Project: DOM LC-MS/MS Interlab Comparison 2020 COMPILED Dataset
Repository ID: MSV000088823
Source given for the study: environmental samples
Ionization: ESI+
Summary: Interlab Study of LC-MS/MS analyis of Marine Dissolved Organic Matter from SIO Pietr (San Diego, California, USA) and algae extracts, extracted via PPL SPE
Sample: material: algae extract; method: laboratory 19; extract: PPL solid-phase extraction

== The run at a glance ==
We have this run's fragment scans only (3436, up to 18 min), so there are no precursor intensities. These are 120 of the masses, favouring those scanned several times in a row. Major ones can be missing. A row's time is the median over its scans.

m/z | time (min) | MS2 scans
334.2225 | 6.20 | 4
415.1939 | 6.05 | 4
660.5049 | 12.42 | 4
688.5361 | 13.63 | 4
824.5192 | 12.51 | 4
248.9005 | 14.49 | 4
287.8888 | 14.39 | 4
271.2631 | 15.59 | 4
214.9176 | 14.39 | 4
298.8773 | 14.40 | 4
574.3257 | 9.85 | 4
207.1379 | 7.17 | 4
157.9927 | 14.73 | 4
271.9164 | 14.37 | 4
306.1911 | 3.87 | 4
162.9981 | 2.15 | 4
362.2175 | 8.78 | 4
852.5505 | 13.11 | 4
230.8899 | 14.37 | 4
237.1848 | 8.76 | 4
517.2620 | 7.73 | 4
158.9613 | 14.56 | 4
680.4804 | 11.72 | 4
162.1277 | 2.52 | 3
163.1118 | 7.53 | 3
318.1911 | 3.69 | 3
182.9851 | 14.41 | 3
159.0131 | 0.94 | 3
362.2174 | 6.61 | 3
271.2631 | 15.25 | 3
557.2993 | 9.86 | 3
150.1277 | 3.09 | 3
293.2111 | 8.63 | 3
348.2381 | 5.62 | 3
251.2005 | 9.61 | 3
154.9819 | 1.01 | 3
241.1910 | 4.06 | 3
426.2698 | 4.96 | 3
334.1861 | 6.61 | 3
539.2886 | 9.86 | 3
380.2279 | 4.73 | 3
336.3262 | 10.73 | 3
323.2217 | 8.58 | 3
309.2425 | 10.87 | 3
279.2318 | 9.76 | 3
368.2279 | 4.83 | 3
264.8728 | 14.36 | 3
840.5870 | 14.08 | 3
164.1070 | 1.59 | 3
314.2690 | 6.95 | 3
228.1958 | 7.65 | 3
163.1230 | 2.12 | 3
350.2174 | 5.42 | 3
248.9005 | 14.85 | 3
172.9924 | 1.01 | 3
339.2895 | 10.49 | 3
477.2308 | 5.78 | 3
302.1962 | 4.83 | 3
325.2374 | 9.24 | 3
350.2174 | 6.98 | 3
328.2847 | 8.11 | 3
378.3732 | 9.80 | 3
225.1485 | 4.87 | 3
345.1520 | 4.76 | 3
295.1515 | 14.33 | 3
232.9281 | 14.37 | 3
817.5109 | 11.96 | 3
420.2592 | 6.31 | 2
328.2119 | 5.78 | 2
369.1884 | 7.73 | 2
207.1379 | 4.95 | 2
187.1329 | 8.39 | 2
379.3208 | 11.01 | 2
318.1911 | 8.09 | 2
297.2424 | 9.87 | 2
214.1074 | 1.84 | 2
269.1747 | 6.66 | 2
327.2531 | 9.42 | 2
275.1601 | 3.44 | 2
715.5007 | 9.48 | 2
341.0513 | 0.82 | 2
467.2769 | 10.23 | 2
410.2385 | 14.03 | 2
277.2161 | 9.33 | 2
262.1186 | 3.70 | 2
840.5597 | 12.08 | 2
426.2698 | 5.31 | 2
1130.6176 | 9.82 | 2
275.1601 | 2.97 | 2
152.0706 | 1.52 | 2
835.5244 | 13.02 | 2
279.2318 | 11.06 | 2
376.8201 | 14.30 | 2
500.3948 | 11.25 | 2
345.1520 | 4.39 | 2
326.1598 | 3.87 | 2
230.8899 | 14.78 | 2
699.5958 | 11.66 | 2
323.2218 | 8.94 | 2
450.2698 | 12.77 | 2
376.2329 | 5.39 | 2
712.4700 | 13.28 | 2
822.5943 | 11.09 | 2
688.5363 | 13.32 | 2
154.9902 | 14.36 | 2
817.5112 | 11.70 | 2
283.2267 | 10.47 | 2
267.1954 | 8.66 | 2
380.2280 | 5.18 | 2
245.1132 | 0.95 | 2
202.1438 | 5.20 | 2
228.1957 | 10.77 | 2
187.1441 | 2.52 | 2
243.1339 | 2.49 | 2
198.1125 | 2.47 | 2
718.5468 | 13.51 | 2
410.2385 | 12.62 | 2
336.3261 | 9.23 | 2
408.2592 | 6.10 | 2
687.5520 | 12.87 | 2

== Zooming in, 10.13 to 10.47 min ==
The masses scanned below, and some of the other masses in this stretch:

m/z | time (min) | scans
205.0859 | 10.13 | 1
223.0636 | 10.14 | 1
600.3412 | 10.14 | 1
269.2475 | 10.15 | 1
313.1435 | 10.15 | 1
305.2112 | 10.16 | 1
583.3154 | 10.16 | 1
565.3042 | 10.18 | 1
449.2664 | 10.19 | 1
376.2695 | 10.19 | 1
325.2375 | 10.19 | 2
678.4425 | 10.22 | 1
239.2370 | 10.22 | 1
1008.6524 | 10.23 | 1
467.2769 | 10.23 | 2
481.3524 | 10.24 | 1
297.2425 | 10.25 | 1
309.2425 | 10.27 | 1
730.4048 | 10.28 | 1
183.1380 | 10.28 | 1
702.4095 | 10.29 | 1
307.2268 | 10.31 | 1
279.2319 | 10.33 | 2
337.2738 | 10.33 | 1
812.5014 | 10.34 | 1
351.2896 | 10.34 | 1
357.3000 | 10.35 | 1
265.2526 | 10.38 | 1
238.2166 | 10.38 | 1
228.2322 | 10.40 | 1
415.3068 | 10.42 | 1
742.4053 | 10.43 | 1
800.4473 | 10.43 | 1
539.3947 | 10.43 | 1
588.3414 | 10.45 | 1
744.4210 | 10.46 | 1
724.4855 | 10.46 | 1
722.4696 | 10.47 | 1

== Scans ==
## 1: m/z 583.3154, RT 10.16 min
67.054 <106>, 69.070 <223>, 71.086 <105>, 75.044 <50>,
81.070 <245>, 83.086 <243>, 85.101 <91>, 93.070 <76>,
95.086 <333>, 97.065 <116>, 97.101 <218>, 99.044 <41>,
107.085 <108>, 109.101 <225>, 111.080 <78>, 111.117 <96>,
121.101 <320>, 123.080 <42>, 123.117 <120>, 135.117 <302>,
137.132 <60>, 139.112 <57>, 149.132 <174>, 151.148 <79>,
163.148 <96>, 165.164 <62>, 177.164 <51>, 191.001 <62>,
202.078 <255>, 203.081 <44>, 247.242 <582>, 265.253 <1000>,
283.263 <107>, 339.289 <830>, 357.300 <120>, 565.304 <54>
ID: A weak lead: SQMG 18:1, C27H50O11S, [M+H]+.
Annotated peaks: 67.054 = C5H7+; 69.070 = C5H9+; 71.086 = C5H11+; 75.044 = C3H7O2+; 81.070 = C6H9+; 83.086 = C6H11+; 85.101 = C6H13+; 93.070 = C7H9+; 95.086 = C7H11+; 97.065 = C6H9O+; 97.101 = C7H13+; 99.044 = C5H7O2+; 107.085 = C8H11+; 109.101 = C8H13+; 111.080 = C7H11O+; 111.117 = C8H15+; 135.117 = C10H15+; 137.132 = C10H17+; 139.112 = C9H15O+; 149.132 = C11H17+; 151.148 = C11H19+; 163.148 = C12H19+; 165.164 = C12H21+; 177.164 = C13H21+; 191.001 = C6H7O5S+; 247.242 = C18H31+; 265.253 = C18H33O+; 283.263 = C18H35O2+; 339.289 = C21H39O3+; 357.300 = C21H41O4+; 565.304 = C27H49O10S+ (loss of H2O)

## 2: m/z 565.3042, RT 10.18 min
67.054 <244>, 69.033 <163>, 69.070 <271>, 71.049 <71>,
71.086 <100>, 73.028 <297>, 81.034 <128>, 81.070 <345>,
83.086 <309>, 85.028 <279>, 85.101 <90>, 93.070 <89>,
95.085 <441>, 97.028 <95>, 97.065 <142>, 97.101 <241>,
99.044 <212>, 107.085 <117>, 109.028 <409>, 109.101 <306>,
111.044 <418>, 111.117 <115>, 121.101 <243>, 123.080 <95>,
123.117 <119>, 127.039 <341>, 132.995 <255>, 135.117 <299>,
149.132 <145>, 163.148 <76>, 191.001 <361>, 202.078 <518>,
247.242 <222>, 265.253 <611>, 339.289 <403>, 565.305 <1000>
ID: Comes out with scan 1, and together they fit one molecule, C27H50O11S, as [M+H]+ there and [M+H-H2O]+ here. So this ion is probably C27H49O10S+.
Annotated peaks: 67.054 = C5H7+; 69.033 = C4H5O+; 69.070 = C5H9+; 71.049 = C4H7O+; 71.086 = C5H11+; 73.028 = C3H5O2+; 81.034 = C5H5O+; 81.070 = C6H9+; 83.086 = C6H11+; 85.028 = C4H5O2+; 85.101 = C6H13+; 93.070 = C7H9+; 95.085 = C7H11+; 97.028 = C5H5O2+; 97.065 = C6H9O+; 97.101 = C7H13+; 99.044 = C5H7O2+; 107.085 = C8H11+; 109.028 = C6H5O2+; 109.101 = C8H13+; 111.044 = C6H7O2+; 111.117 = C8H15+; 127.039 = C6H7O3+; 132.995 = C4H5O3S+; 135.117 = C10H15+; 149.132 = C11H17+; 163.148 = C12H19+; 191.001 = C6H7O5S+; 247.242 = C18H31+; 265.253 = C18H33O+; 339.289 = C21H39O3+; 565.305 = C27H49O10S+ (precursor)

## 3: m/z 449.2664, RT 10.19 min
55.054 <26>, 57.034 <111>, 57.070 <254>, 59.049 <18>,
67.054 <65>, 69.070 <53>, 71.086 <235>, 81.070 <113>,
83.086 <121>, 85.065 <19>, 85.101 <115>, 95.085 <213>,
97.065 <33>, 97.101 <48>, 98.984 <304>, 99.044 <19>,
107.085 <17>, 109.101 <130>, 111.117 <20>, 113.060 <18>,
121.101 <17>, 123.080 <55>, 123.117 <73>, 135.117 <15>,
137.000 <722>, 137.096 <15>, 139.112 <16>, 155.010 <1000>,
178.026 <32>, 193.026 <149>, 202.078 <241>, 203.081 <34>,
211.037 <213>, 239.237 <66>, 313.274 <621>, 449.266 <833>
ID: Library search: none. Ranked ion formulas (unconfirmed): C22H42O7P+ 0.33. Small ions: 109.101 C8H13+, 95.085 C7H11+, 85.101 C6H13+, 83.086 C6H11+, 81.070 C6H9+, 71.086 C5H11+, 69.070 C5H9+, 67.054 C5H7+, 57.070 C4H9+, 57.034 C3H5O+.

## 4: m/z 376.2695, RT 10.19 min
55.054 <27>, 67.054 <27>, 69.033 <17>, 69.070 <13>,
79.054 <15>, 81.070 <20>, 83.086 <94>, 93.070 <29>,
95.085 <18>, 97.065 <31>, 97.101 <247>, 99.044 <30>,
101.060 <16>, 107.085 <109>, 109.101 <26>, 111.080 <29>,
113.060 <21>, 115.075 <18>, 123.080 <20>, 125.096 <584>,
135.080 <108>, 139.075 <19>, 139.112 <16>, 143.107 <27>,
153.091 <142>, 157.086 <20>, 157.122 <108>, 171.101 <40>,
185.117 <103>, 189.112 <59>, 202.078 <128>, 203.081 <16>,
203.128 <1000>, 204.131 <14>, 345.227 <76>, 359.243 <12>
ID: Ion C19H38NO6+, likely [M+NH4]+ of C19H34O6; structure open. Class: Fatty Acyls.
Annotated peaks: 83.086 = C6H11+; 97.101 = C7H13+; 107.085 = C8H11+; 135.080 = C9H11O+; 153.091 = C9H13O2+; 157.122 = C9H17O2+; 185.117 = C10H17O3+ (loss of C9H21NO3); 189.112 = C9H17O4+ (loss of C10H21NO2); 203.128 = C10H19O4+ (loss of C9H19NO2); 345.227 = C18H33O6+ (loss of CH5N)

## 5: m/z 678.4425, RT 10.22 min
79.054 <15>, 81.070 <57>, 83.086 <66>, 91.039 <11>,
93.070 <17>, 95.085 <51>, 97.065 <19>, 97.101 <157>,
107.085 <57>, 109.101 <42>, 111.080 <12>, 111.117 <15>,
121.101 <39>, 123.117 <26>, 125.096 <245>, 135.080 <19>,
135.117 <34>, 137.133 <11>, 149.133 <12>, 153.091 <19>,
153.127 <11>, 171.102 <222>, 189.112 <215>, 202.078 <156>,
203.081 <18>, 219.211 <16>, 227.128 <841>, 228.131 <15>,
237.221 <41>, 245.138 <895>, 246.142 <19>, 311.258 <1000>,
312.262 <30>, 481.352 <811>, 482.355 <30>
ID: Ion C34H64NO12+, likely [M+NH4]+ of C34H60O12; structure open.
Annotated peaks: 81.070 = C6H9+; 83.086 = C6H11+; 95.085 = C7H11+; 97.101 = C7H13+; 107.085 = C8H11+; 109.101 = C8H13+; 171.102 = C9H15O3+; 189.112 = C9H17O4+; 227.128 = C12H19O4+; 237.221 = C16H29O+; 245.138 = C12H21O5+; 311.258 = C19H35O3+; 481.352 = C28H49O6+ (loss of C6H15NO6)

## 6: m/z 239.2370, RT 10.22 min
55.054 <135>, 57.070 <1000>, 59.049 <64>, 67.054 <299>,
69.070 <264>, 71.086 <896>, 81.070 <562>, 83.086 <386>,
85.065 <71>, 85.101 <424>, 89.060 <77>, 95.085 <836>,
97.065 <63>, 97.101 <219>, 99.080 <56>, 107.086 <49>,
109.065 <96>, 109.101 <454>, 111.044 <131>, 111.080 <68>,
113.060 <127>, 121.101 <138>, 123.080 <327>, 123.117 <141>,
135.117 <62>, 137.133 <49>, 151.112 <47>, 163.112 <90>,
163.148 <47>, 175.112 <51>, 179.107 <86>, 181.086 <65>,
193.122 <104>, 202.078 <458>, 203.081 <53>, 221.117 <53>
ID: Composition C16H31O+; not identified further. Class: Fatty Acyls.
Annotated peaks: 55.054 = C4H7+ (loss of C12H24O); 57.070 = C4H9+ (loss of C12H22O); 59.049 = C3H7O+ (loss of C13H24); 67.054 = C5H7+ (loss of C11H24O); 69.070 = C5H9+ (loss of C11H22O); 71.086 = C5H11+ (loss of C11H20O); 81.070 = C6H9+ (loss of C10H22O); 83.086 = C6H11+ (loss of C10H20O); 85.065 = C5H9O+ (loss of C11H22); 85.101 = C6H13+ (loss of C10H18O); 95.085 = C7H11+ (loss of C9H20O); 97.065 = C6H9O+ (loss of C10H22); 97.101 = C7H13+ (loss of C9H18O); 99.080 = C6H11O+ (loss of C10H20); 107.086 = C8H11+; 109.101 = C8H13+ (loss of C8H18O); 111.080 = C7H11O+ (loss of C9H20); 137.133 = C10H17+ (loss of C6H14O)

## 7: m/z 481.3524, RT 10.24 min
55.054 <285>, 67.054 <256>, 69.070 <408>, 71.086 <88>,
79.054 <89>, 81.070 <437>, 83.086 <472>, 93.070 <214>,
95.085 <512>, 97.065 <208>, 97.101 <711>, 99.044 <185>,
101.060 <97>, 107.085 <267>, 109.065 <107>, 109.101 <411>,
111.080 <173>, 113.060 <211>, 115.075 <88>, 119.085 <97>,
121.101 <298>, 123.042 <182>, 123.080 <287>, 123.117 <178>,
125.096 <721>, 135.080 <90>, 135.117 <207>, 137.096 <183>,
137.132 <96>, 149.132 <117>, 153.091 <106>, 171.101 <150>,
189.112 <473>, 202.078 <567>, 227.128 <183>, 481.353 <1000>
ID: Composition C28H49O6+; not identified further. Possibly formed in the source.
Annotated peaks: 55.054 = C4H7+; 67.054 = C5H7+; 69.070 = C5H9+; 71.086 = C5H11+; 79.054 = C6H7+; 81.070 = C6H9+; 83.086 = C6H11+; 93.070 = C7H9+; 95.085 = C7H11+; 97.065 = C6H9O+; 97.101 = C7H13+; 99.044 = C5H7O2+; 101.060 = C5H9O2+; 107.085 = C8H11+; 109.065 = C7H9O+; 109.101 = C8H13+; 111.080 = C7H11O+; 113.060 = C6H9O2+; 115.075 = C6H11O2+; 119.085 = C9H11+; 135.080 = C9H11O+; 135.117 = C10H15+; 137.132 = C10H17+; 149.132 = C11H17+; 153.091 = C9H13O2+; 171.101 = C9H15O3+; 189.112 = C9H17O4+; 227.128 = C12H19O4+; 481.353 = C28H49O6+ (precursor)

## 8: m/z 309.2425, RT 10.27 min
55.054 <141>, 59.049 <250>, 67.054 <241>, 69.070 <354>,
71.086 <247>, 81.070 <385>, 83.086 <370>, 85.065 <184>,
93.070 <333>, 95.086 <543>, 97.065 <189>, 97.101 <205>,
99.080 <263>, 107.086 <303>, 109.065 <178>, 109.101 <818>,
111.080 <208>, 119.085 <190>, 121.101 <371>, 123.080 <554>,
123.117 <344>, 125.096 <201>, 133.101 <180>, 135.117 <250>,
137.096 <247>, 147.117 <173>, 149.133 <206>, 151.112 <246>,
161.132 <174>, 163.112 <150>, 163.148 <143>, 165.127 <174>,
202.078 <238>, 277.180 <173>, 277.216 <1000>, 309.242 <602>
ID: Ion C19H33O3+, likely [M+H]+ of C19H32O3; structure open.
Annotated peaks: 55.054 = C4H7+; 59.049 = C3H7O+; 67.054 = C5H7+; 69.070 = C5H9+; 71.086 = C5H11+; 81.070 = C6H9+; 83.086 = C6H11+; 85.065 = C5H9O+; 93.070 = C7H9+; 95.086 = C7H11+; 97.065 = C6H9O+; 97.101 = C7H13+; 99.080 = C6H11O+; 107.086 = C8H11+; 109.065 = C7H9O+; 109.101 = C8H13+; 111.080 = C7H11O+ (loss of C12H22O2); 119.085 = C9H11+ (loss of C10H22O3); 133.101 = C10H13+ (loss of C9H20O3); 135.117 = C10H15+ (loss of C9H18O3); 147.117 = C11H15+ (loss of C8H18O3); 149.133 = C11H17+ (loss of C8H16O3); 151.112 = C10H15O+ (loss of C9H18O2); 161.132 = C12H17+ (loss of C7H16O3); 163.112 = C11H15O+ (loss of C8H18O2); 163.148 = C12H19+ (loss of C7H14O3); 165.127 = C11H17O+ (loss of C8H16O2); 277.216 = C18H29O2+ (loss of CH4O); 309.242 = C19H33O3+ (precursor)

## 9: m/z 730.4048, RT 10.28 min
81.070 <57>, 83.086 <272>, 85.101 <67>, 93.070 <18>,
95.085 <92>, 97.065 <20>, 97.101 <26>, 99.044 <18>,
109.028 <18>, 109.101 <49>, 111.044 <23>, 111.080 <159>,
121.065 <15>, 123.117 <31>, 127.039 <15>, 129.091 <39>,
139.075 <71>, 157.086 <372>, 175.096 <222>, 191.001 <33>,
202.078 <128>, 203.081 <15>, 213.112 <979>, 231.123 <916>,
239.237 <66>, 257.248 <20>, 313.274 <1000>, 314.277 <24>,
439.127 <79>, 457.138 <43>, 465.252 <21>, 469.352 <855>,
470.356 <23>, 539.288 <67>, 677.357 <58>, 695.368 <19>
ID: A weak lead: SQDG 24:1;O2, C33H60O14S, [M+NH4]+.
Annotated peaks: 81.070 = C6H9+; 83.086 = C6H11+; 85.101 = C6H13+; 95.085 = C7H11+; 109.101 = C8H13+; 111.080 = C7H11O+; 139.075 = C8H11O2+; 157.086 = C8H13O3+; 175.096 = C8H15O4+; 213.112 = C11H17O4+; 231.123 = C11H19O5+; 239.237 = C16H31O+; 313.274 = C19H37O3+; 457.138 = C17H29O12S+; 469.352 = C27H49O6+; 539.288 = C25H47O10S+ (loss of C8H17NO4); 677.357 = C33H57O12S+ (loss of 2 H2O + NH3)

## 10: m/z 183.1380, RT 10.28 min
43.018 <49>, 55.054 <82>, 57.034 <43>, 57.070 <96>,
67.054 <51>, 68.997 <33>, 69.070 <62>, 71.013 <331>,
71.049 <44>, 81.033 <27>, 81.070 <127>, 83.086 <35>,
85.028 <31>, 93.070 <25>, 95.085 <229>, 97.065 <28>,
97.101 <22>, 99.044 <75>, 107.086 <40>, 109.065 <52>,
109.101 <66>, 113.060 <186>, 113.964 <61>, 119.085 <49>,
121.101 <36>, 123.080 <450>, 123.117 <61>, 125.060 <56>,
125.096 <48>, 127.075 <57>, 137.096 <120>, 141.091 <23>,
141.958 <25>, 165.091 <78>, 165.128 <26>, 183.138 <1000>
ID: Composition C11H19O2+; not identified further.
Annotated peaks: 43.018 = C2H3O+ (loss of C9H16O); 55.054 = C4H7+ (loss of C7H12O2); 57.034 = C3H5O+ (loss of C8H14O); 57.070 = C4H9+ (loss of C7H10O2); 67.054 = C5H7+ (loss of C6H12O2); 68.997 = C3HO2+ (loss of C8H18); 69.070 = C5H9+ (loss of C6H10O2); 71.013 = C3H3O2+ (loss of C8H16); 71.049 = C4H7O+ (loss of C7H12O); 81.033 = C5H5O+ (loss of C6H14O); 81.070 = C6H9+ (loss of C5H10O2); 83.086 = C6H11+ (loss of C5H8O2); 85.028 = C4H5O2+ (loss of C7H14); 93.070 = C7H9+ (loss of C4H10O2); 95.085 = C7H11+ (loss of C4H8O2); 97.065 = C6H9O+ (loss of C5H10O); 97.101 = C7H13+ (loss of C4H6O2); 99.044 = C5H7O2+ (loss of C6H12); 107.086 = C8H11+ (loss of C3H8O2); 109.065 = C7H9O+ (loss of C4H10O); 109.101 = C8H13+ (loss of C3H6O2); 113.060 = C6H9O2+ (loss of C5H10); 119.085 = C9H11+; 125.060 = C7H9O2+ (loss of C4H10); 127.075 = C7H11O2+ (loss of C4H8); 141.091 = C8H13O2+ (loss of C3H6); 165.128 = C11H17O+ (loss of H2O); 183.138 = C11H19O2+ (precursor)

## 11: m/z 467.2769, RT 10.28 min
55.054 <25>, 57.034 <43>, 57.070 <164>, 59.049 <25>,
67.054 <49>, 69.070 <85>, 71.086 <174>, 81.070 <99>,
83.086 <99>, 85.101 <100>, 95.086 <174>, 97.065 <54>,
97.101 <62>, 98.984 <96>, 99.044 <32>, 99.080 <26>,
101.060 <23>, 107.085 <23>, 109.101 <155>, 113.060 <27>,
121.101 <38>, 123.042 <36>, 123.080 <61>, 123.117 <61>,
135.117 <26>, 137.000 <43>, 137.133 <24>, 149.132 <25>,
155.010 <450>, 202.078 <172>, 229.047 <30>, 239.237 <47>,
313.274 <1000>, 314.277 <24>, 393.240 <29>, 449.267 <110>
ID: Tentative composition C22H44O8P+.
Annotated peaks: 57.034 = C3H5O+; 57.070 = C4H9+; 67.054 = C5H7+; 69.070 = C5H9+; 71.086 = C5H11+; 81.070 = C6H9+; 83.086 = C6H11+; 85.101 = C6H13+; 95.086 = C7H11+; 97.065 = C6H9O+; 97.101 = C7H13+; 98.984 = H4O4P+; 109.101 = C8H13+; 137.000 = C3H6O4P+; 155.010 = C3H8O5P+; 239.237 = C16H31O+; 313.274 = C19H37O3+ (loss of C3H7O5P); 449.267 = C22H42O7P+ (loss of H2O)

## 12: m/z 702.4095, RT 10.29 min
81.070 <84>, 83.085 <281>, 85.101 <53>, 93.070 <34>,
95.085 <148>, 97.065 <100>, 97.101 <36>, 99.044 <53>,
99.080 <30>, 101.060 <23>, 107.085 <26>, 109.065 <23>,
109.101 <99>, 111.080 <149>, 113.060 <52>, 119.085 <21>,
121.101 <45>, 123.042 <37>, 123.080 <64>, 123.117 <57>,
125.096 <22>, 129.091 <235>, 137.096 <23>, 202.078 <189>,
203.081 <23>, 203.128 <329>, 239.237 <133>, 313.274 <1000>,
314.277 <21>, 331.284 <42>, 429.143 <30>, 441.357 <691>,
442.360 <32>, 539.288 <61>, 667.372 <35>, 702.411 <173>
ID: A weak lead: SQDG 23:0;O, C32H60O13S, [M+NH4]+.
Annotated peaks: 81.070 = C6H9+; 83.085 = C6H11+; 85.101 = C6H13+; 95.085 = C7H11+; 97.065 = C6H9O+; 99.044 = C5H7O2+; 109.101 = C8H13+; 111.080 = C7H11O+; 113.060 = C6H9O2+; 129.091 = C7H13O2+; 203.128 = C10H19O4+; 239.237 = C16H31O+; 313.274 = C19H37O3+; 331.284 = C19H39O4+; 441.357 = C26H49O5+; 539.288 = C25H47O10S+ (loss of C7H17NO3); 702.411 = C32H64NO13S+ (precursor)

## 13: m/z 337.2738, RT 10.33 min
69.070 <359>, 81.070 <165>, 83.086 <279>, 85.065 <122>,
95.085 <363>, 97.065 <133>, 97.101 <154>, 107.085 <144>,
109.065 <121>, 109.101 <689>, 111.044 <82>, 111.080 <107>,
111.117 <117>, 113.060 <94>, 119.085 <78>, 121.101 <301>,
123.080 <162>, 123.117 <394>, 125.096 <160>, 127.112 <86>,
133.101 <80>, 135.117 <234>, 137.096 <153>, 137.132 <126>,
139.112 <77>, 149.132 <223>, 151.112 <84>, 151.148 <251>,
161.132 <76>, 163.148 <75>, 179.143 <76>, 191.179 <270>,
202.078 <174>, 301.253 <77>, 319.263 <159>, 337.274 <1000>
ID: Level 3: related to FA 18:3;O, with +C3H6 (+42.0470 Da). Ion C21H37O3+, neutral C21H36O3. The formula is firmer than the structure.
Annotated peaks: 69.070 = C5H9+; 81.070 = C6H9+; 83.086 = C6H11+; 95.085 = C7H11+; 97.065 = C6H9O+; 97.101 = C7H13+; 107.085 = C8H11+; 109.065 = C7H9O+; 109.101 = C8H13+; 111.080 = C7H11O+; 111.117 = C8H15+; 119.085 = C9H11+; 133.101 = C10H13+; 135.117 = C10H15+; 137.132 = C10H17+; 139.112 = C9H15O+ (loss of C12H22O2); 149.132 = C11H17+ (loss of C10H20O3); 151.112 = C10H15O+ (loss of C11H22O2); 151.148 = C11H19+ (loss of C10H18O3); 161.132 = C12H17+ (loss of C9H20O3); 163.148 = C12H19+ (loss of C9H18O3); 179.143 = C12H19O+ (loss of C9H18O2); 191.179 = C14H23+ (loss of C7H14O3); 301.253 = C21H33O+ (loss of 2 H2O); 319.263 = C21H35O2+ (loss of H2O); 337.274 = C21H37O3+ (precursor)

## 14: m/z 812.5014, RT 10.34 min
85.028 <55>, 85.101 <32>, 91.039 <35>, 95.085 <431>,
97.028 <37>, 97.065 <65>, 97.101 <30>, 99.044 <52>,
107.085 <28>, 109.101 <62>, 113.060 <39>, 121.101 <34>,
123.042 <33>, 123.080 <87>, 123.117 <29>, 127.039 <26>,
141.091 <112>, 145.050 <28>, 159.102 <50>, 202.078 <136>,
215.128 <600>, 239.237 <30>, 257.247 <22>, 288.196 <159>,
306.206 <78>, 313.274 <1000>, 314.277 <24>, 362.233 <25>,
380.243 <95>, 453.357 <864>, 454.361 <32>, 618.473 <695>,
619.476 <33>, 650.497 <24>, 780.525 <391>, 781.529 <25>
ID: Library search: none. No confident formula. Small ions: 159.102 C8H15O3+, 141.091 C8H13O2+, 109.101 C8H13+, 99.044 C5H7O2+, 97.065 C6H9O+, 95.085 C7H11+, 85.028 C4H5O2+.

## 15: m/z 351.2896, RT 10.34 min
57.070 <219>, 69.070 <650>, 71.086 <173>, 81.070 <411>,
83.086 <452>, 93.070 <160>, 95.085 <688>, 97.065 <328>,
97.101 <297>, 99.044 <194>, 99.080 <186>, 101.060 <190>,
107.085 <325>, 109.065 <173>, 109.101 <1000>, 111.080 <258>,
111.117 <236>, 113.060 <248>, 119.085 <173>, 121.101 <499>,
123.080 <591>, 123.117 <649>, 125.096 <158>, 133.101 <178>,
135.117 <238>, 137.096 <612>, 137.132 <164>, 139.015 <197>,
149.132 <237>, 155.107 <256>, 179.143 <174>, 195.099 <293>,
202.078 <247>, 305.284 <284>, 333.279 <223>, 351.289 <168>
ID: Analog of FA 18:2;O; mass difference +54.0470, +C4H6. Likely C22H38O3, observed as [M+H]+. The formula is firmer than the structure.
Annotated peaks: 57.070 = C4H9+; 69.070 = C5H9+; 71.086 = C5H11+; 81.070 = C6H9+; 83.086 = C6H11+; 93.070 = C7H9+; 95.085 = C7H11+; 97.065 = C6H9O+; 97.101 = C7H13+; 99.080 = C6H11O+; 107.085 = C8H11+; 109.065 = C7H9O+; 109.101 = C8H13+; 111.080 = C7H11O+; 111.117 = C8H15+; 119.085 = C9H11+; 133.101 = C10H13+; 135.117 = C10H15+; 137.132 = C10H17+; 149.132 = C11H17+; 179.143 = C12H19O+ (loss of C10H20O2); 333.279 = C22H37O2+ (loss of H2O); 351.289 = C22H39O3+ (precursor)

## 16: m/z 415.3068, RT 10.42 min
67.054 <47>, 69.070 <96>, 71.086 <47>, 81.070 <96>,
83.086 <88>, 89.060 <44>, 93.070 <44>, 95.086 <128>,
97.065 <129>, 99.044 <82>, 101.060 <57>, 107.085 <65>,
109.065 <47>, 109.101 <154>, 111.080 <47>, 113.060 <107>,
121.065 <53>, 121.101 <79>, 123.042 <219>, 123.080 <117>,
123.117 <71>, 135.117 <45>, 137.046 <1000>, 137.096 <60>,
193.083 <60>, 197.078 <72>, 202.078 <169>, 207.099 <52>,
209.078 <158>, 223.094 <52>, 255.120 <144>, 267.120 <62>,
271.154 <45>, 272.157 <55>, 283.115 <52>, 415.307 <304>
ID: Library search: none. No confident formula. Small ions: 137.046 C5H5N4O+, 121.065 C8H9O+, 113.060 C6H9O2+, 109.101 C8H13+, 107.085 C8H11+, 101.060 C5H9O2+, 99.044 C5H7O2+, 97.065 C6H9O+, 95.086 C7H11+, 83.086 C6H11+, 81.070 C6H9+, 69.070 C5H9+.

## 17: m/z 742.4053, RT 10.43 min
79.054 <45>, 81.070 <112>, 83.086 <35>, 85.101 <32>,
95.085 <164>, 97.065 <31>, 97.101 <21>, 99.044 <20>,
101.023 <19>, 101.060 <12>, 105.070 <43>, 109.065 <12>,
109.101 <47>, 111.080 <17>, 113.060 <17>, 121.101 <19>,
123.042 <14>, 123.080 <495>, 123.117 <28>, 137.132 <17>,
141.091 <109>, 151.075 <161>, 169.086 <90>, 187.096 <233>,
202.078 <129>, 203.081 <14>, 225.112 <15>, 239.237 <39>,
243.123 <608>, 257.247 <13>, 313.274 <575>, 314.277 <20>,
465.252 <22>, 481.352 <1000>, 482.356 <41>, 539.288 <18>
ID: Precursor ion composition C29H59F3N5O13+; no structure assigned.
Annotated peaks: 79.054 = C6H7+; 81.070 = C6H9+; 95.085 = C7H11+; 105.070 = C8H9+; 109.101 = C8H13+; 141.091 = C8H13O2+; 151.075 = C9H11O2+; 169.086 = C9H13O3+; 187.096 = C9H15O4+; 243.123 = C12H19O5+; 313.274 = C19H37O3+

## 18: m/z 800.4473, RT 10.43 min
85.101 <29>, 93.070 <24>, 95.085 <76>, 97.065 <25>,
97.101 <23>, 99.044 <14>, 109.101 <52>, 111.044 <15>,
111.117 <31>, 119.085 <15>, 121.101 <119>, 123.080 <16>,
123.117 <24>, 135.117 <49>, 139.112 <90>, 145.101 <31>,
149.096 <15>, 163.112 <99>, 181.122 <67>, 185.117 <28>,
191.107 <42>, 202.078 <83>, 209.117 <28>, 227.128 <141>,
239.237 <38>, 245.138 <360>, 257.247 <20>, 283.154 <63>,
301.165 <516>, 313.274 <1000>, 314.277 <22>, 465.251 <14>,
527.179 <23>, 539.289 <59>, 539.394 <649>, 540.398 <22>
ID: A weak lead: SQDG 28:2;O3, C37H66O15S, [M+NH4]+.
Annotated peaks: 95.085 = C7H11+; 109.101 = C8H13+; 135.117 = C10H15+; 139.112 = C9H15O+; 163.112 = C11H15O+; 181.122 = C11H17O2+; 191.107 = C12H15O2+; 227.128 = C12H19O4+; 245.138 = C12H21O5+; 283.154 = C15H23O5+; 301.165 = C15H25O6+; 313.274 = C19H37O3+; 539.289 = C25H47O10S+; 539.394 = C31H55O7+

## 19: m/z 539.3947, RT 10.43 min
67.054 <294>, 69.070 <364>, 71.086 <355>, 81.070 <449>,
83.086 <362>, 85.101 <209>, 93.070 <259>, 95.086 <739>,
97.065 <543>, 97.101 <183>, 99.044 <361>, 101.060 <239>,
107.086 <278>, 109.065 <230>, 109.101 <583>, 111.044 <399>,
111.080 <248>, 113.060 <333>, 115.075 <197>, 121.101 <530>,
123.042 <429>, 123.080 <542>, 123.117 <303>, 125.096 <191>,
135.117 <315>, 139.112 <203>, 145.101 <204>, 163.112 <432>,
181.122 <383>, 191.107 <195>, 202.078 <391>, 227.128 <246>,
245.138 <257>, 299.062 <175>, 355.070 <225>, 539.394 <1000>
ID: Tentative composition C31H55O7+.
Annotated peaks: 67.054 = C5H7+; 69.070 = C5H9+; 71.086 = C5H11+; 81.070 = C6H9+; 83.086 = C6H11+; 85.101 = C6H13+; 93.070 = C7H9+; 95.086 = C7H11+; 97.065 = C6H9O+; 97.101 = C7H13+; 99.044 = C5H7O2+; 101.060 = C5H9O2+; 107.086 = C8H11+; 109.065 = C7H9O+; 109.101 = C8H13+; 111.044 = C6H7O2+; 111.080 = C7H11O+; 113.060 = C6H9O2+; 115.075 = C6H11O2+; 135.117 = C10H15+; 139.112 = C9H15O+; 145.101 = C11H13+; 163.112 = C11H15O+; 181.122 = C11H17O2+; 191.107 = C12H15O2+; 227.128 = C12H19O4+; 245.138 = C12H21O5+; 539.394 = C31H55O7+ (precursor)

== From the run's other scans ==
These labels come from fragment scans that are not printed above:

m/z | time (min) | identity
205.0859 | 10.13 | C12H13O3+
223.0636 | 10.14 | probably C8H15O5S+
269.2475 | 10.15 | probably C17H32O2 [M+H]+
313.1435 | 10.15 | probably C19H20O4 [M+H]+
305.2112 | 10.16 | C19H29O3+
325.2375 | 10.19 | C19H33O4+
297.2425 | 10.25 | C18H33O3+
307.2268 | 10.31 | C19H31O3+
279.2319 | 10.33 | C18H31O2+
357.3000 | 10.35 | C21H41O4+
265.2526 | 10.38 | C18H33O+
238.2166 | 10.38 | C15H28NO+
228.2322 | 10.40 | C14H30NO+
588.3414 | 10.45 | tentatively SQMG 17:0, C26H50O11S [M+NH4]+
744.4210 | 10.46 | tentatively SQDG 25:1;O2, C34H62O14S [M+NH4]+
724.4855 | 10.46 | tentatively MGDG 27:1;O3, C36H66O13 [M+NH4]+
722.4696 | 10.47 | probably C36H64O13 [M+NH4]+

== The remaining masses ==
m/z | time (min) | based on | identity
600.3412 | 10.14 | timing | probably [M+NH4]+ of the molecule that gives 583.3154 (tentatively SQMG 18:1)
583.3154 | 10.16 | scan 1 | tentatively SQMG 18:1, C27H50O11S [M+H]+
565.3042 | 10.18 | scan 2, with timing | probably [M+H-H2O]+ of the molecule that gives 583.3154 (tentatively SQMG 18:1)
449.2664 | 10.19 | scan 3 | not assigned
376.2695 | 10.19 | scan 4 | probably C19H34O6 [M+NH4]+
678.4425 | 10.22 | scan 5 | probably C34H60O12 [M+NH4]+
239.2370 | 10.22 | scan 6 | C16H31O+
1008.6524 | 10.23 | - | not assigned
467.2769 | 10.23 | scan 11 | tentatively C22H44O8P+
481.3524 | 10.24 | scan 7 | probably C28H49O6+
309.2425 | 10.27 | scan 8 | probably C19H32O3 [M+H]+
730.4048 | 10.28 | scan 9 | tentatively SQDG 24:1;O2, C33H60O14S [M+NH4]+
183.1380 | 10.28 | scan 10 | C11H19O2+
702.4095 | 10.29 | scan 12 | tentatively SQDG 23:0;O, C32H60O13S [M+NH4]+
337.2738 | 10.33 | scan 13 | C21H37O3+
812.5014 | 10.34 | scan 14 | not assigned
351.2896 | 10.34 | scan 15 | probably C22H38O3 [M+H]+
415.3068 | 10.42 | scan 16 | not assigned
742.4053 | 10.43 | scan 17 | C29H59F3N5O13+
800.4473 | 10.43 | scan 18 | tentatively SQDG 28:2;O3, C37H66O15S [M+NH4]+
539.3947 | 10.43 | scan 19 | tentatively C31H55O7+

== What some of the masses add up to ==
- At 10.16 min, 3 masses probably come from one molecule, tentatively SQMG 18:1 (C27H50O11S): 583.3154 [M+H]+, 600.3412 [M+NH4]+ and 565.3042 [M+H-H2O]+.